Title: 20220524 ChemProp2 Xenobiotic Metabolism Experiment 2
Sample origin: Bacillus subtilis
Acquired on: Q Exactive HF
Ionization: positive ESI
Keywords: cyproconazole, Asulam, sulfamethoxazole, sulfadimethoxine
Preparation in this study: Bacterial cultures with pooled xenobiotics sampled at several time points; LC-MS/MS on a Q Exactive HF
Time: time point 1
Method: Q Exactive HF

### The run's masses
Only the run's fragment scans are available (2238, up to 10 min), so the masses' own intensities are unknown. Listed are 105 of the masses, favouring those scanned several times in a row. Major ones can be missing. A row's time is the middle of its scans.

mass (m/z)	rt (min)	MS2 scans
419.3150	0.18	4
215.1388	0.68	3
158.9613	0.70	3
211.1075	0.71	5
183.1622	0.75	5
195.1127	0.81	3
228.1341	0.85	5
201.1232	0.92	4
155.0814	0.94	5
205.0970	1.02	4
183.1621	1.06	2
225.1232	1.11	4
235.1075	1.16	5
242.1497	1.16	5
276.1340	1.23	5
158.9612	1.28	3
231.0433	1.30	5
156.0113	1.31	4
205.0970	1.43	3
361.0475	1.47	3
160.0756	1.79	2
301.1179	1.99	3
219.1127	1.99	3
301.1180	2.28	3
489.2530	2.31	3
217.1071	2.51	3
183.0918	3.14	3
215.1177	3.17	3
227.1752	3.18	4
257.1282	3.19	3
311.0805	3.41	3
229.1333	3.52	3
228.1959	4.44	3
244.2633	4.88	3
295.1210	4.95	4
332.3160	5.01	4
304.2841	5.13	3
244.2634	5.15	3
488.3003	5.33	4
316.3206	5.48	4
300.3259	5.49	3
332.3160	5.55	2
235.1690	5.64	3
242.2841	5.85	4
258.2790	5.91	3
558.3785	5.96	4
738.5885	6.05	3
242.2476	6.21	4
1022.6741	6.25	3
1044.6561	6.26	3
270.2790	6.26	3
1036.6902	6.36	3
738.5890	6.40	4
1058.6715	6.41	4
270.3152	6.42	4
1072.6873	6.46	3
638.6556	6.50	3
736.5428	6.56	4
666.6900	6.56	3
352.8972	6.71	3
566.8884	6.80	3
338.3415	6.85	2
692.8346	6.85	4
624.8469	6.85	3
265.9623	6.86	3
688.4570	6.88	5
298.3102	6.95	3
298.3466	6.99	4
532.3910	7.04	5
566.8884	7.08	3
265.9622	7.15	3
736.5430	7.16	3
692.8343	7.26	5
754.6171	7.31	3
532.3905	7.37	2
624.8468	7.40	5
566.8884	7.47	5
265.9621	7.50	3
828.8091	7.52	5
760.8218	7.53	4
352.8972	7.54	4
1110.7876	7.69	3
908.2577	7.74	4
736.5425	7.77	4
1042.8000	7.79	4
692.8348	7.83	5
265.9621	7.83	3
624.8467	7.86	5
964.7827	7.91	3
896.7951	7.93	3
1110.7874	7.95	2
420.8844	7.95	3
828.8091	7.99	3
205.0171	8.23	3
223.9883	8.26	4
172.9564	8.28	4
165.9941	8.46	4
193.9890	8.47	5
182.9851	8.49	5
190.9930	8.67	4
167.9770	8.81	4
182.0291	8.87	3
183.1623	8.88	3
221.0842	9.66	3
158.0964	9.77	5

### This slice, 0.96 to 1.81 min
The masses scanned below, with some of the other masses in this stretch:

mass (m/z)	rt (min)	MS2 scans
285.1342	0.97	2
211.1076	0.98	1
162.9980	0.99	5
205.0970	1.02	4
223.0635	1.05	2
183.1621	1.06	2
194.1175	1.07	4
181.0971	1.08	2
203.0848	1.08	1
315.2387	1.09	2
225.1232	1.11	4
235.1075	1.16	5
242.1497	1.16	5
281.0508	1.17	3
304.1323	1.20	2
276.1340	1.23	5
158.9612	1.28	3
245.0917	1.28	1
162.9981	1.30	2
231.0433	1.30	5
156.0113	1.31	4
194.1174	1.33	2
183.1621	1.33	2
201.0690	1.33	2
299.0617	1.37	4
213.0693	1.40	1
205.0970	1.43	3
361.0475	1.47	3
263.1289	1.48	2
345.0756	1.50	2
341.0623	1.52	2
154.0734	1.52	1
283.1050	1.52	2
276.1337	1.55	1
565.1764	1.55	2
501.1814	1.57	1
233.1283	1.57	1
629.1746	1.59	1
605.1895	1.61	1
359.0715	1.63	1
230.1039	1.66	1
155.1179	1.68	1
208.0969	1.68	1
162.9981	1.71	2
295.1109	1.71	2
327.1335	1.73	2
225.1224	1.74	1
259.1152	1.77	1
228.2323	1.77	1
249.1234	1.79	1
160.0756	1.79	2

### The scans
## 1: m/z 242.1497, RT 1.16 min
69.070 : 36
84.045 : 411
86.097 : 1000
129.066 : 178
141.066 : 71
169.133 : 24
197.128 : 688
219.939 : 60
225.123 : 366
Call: [M+H]+ of C11H19N3O3; a weak lead is CC(C)CC1NC(=O)C(CCC(N)=O)NC1=O or something close to it. Likely class: Carboxylic acids and derivatives.
Peak formulas, by exact mass: 225.123: C11H17N2O3+ loss of NH3; 197.128: C10H17N2O2+ loss of CH3NO; 141.066: C6H9N2O2+; 129.066: C5H9N2O2+; 86.097: C5H12N+; 84.045: C4H6NO+

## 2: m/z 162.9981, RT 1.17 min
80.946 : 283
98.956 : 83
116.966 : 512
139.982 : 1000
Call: Likely inorganic or metal-containing ion.

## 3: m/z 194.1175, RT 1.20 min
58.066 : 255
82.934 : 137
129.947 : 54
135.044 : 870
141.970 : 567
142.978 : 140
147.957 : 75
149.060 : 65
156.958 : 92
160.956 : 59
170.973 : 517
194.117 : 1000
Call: The ion is C11H16NO2+. This scan alone may not settle the call.

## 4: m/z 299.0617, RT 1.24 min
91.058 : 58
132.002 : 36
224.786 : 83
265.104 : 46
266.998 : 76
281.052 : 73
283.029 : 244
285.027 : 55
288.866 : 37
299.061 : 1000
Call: Likely metal adduct ion.

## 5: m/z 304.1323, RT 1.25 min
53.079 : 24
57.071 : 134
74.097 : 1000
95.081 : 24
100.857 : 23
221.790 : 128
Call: Best ion formula, uncertain: C12H22N3O4S+. This scan alone may not settle the call.
Candidates for C12H18N2O4S [M+NH4]+, with the chance of each: 4-Hydroxytolbutamide, CCCCNC(=O)NS(=O)(=O)c1ccc(CO)cc1 0.20; other 0.80
Peak formulas, by exact mass: 74.097: C4H12N+; 57.071: C4H9+

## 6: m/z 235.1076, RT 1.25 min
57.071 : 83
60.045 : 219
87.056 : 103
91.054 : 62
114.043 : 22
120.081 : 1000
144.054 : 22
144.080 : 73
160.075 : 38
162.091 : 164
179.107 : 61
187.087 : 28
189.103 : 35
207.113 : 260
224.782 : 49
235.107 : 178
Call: [M+H]+ of C12H14N2O3; a weak lead is CYCLO(-PHE-SER), O=C1NC(Cc2ccccc2)C(=O)NC1CO or something close to it. Likely class: Carboxylic acids and derivatives.
Peak formulas, by exact mass: 235.107: C12H15N2O3+ precursor; 207.113: C11H15N2O2+ loss of CO; 179.107: C11H15O2+ loss of CN2O; 162.091: C10H12NO+ loss of C2H3NO2; 144.080: C10H10N+ loss of C2H5NO3; 120.081: C8H10N+; 91.054: C7H7+; 87.056: C3H7N2O+; 60.045: C2H6NO+; 57.071: C4H9+

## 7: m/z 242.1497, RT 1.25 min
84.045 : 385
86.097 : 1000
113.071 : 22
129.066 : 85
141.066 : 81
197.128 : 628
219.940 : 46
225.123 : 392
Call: [M+H]+ of C11H19N3O3; a weak lead is CC(C)CC1NC(=O)C(CCC(N)=O)NC1=O or something close to it. Likely class: Carboxylic acids and derivatives.
Peak formulas, by exact mass: 225.123: C11H17N2O3+ loss of NH3; 197.128: C10H17N2O2+ loss of CH3NO; 141.066: C6H9N2O2+; 129.066: C5H9N2O2+; 86.097: C5H12N+; 84.045: C4H6NO+

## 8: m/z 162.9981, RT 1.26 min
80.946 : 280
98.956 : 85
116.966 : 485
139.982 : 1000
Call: Likely inorganic or metal-containing ion.

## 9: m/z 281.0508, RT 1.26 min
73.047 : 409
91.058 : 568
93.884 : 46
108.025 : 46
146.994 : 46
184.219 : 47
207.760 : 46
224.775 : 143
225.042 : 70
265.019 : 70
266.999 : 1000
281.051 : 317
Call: Likely siloxane background ion.

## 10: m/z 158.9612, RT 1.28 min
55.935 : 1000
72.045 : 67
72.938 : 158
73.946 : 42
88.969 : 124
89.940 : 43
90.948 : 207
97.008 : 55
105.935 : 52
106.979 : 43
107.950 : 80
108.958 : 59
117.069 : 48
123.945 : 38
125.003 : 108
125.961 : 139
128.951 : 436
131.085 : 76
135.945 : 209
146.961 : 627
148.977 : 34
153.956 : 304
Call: Likely inorganic or metal-containing ion.

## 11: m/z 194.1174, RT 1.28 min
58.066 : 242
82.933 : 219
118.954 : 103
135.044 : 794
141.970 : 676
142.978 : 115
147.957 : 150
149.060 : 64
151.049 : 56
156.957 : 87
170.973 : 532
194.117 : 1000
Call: The ion is C11H16NO2+. This scan alone may not settle the call.

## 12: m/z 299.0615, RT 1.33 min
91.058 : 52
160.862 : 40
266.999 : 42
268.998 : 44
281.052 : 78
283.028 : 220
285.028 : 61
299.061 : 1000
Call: Likely metal adduct ion.

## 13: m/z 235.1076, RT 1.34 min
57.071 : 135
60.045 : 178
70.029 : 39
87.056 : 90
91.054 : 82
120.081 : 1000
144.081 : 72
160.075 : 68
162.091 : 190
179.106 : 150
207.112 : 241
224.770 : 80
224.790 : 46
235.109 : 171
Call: [M+H]+ of C12H14N2O3; a weak lead is CYCLO(-PHE-SER), O=C1NC(Cc2ccccc2)C(=O)NC1CO or something close to it. Likely class: Carboxylic acids and derivatives.
Peak formulas, by exact mass: 235.109: C12H15N2O3+ precursor; 207.112: C11H15N2O2+ loss of CO; 179.106: C11H15O2+ loss of CN2O; 162.091: C10H12NO+ loss of C2H3NO2; 160.075: C10H10NO+ loss of C2H5NO2; 144.081: C10H10N+ loss of C2H5NO3; 120.081: C8H10N+; 91.054: C7H7+; 87.056: C3H7N2O+; 60.045: C2H6NO+; 57.071: C4H9+

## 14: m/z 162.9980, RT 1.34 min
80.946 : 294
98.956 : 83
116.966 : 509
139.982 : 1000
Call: Likely inorganic or metal-containing ion.

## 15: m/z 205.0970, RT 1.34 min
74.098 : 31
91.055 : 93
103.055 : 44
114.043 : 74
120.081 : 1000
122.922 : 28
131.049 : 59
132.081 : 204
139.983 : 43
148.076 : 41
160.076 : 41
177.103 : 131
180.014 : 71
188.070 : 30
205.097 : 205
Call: [M+H]+ of C11H12N2O2; a weak lead is O=C1CNC(=O)C(Cc2ccccc2)N1 or something close to it. Likely class: Carboxylic acids and derivatives.
Peak formulas, by exact mass: 205.097: C11H13N2O2+ precursor; 177.103: C10H13N2O+ loss of CO; 160.076: C10H10NO+ loss of CH3NO; 148.076: C9H10NO+ loss of C2H3NO; 132.081: C9H10N+ loss of C2H3NO2; 131.049: C9H7O+ loss of C2H6N2O; 120.081: C8H10N+ loss of C3H3NO2; 103.055: C8H7+; 91.055: C7H7+

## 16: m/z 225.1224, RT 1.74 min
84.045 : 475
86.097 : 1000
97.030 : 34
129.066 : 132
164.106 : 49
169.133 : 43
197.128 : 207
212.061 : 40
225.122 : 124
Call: Losses from the precursor: CO to 197.128. By mass alone: 129.066 C5H9N2O2+, 86.097 C5H12N+, 84.045 C4H6NO+. Possible markers: 86.097 (leucine or isoleucine immonium), 84.045 (glutamate or glutamine fragment). No formula scored well. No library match.

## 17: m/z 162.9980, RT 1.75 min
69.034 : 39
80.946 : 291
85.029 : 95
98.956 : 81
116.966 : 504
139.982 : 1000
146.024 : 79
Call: Likely inorganic or metal-containing ion.

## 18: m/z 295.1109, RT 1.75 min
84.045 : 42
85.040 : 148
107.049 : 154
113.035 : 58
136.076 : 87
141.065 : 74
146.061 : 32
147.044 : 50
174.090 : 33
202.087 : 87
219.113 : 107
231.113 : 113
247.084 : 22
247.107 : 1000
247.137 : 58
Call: [M+H]+ of C14H18N2O3S; probably CSCCC1NC(=O)C(Cc2ccc(O)cc2)NC1=O or a near isomer. Likely class: Carboxylic acids and derivatives.
Peak formulas, by exact mass: 247.107: C13H15N2O3+ loss of CH4S; 231.113: C13H15N2O2+ loss of CH4OS; 219.113: C12H15N2O2+ loss of C2H4OS; 202.087: C12H12NO2+ loss of C2H7NOS; 147.044: C9H7O2+; 141.065: C6H9N2O2+; 136.076: C8H10NO+; 113.035: C4H5N2O2+; 107.049: C7H7O+; 85.040: C3H5N2O+; 84.045: C4H6NO+

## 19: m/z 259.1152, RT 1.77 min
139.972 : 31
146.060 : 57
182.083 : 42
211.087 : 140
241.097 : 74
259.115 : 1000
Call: The ion is C10H20NaO6+. This ion alone may not settle the call.

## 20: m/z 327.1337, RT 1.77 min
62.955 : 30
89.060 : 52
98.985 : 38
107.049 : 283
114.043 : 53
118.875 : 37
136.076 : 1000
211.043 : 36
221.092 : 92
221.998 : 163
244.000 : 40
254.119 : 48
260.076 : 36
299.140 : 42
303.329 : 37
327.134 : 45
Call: [M+H]+ of C18H18N2O4; probably O=C1NC(Cc2ccc(O)cc2)C(=O)NC1Cc1ccc(O)cc1 or a near isomer. Likely class: Carboxylic acids and derivatives.
Peak formulas, by exact mass: 327.134: C18H19N2O4+ precursor; 299.140: C17H19N2O3+ loss of CO; 221.092: C11H13N2O3+; 136.076: C8H10NO+; 107.049: C7H7O+

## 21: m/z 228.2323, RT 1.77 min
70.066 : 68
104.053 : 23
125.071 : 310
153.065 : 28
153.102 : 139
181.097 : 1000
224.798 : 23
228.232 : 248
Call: No formula scored well. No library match.

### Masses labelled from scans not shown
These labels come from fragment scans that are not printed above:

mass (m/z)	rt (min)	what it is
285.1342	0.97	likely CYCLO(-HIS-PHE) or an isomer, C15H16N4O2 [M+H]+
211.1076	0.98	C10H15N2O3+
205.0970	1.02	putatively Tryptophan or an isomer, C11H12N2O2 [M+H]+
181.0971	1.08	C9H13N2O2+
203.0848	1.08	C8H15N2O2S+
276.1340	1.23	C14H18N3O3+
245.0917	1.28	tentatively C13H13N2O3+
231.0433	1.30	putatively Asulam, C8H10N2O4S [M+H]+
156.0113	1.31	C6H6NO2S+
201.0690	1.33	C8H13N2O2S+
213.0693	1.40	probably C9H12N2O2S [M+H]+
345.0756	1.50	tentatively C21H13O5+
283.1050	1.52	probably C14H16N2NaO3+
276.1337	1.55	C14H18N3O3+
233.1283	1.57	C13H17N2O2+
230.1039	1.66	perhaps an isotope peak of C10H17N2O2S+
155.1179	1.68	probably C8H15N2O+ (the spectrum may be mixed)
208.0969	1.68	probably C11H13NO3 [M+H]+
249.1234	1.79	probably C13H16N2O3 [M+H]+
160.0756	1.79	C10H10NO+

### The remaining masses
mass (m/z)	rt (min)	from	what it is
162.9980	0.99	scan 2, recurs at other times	probably an inorganic or metal-containing ion (perhaps background, or a peak's tail)
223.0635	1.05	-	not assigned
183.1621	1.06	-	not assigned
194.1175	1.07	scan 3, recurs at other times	probably C11H16NO2+ (perhaps background, or a peak's tail)
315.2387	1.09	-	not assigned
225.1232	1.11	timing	probably [M+H-NH3]+ of the molecule that gives 242.1497 (tentatively CC(C)CC1NC(=O)C(CCC(N)=O)NC1=O or an isomer)
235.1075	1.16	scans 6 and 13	tentatively CYCLO(-PHE-SER) or an isomer, C12H14N2O3 [M+H]+
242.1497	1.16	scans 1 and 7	tentatively CC(C)CC1NC(=O)C(CCC(N)=O)NC1=O or an isomer, C11H19N3O3 [M+H]+
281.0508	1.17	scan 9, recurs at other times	probably a siloxane background ion (perhaps background, or a peak's tail)
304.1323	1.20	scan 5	tentatively C12H22N3O4S+
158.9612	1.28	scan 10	probably an inorganic or metal-containing ion
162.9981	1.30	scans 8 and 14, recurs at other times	probably an inorganic or metal-containing ion (perhaps background, or a peak's tail)
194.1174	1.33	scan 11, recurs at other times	probably C11H16NO2+ (perhaps background, or a peak's tail)
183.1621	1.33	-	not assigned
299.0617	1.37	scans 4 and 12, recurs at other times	probably a metal adduct ion (perhaps background, or a peak's tail)
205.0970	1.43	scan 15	tentatively O=C1CNC(=O)C(Cc2ccccc2)N1 or an isomer, C11H12N2O2 [M+H]+
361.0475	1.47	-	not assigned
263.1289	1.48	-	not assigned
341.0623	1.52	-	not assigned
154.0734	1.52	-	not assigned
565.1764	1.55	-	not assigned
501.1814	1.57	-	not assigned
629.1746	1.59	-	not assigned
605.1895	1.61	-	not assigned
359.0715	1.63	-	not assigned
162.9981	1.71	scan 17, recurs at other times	probably an inorganic or metal-containing ion (perhaps background, or a peak's tail)
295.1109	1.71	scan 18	likely CSCCC1NC(=O)C(Cc2ccc(O)cc2)NC1=O or an isomer, C14H18N2O3S [M+H]+
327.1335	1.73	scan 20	likely O=C1NC(Cc2ccc(O)cc2)C(=O)NC1Cc1ccc(O)cc1 or an isomer, C18H18N2O4 [M+H]+
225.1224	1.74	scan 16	not assigned
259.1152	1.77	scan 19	probably C10H20NaO6+
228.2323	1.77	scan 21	not assigned

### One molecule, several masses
- At 1.16 min, 2 masses probably come from one molecule, tentatively CC(C)CC1NC(=O)C(CCC(N)=O)NC1=O or an isomer (C11H19N3O3): 242.1497 [M+H]+ and 225.1232 [M+H-NH3]+.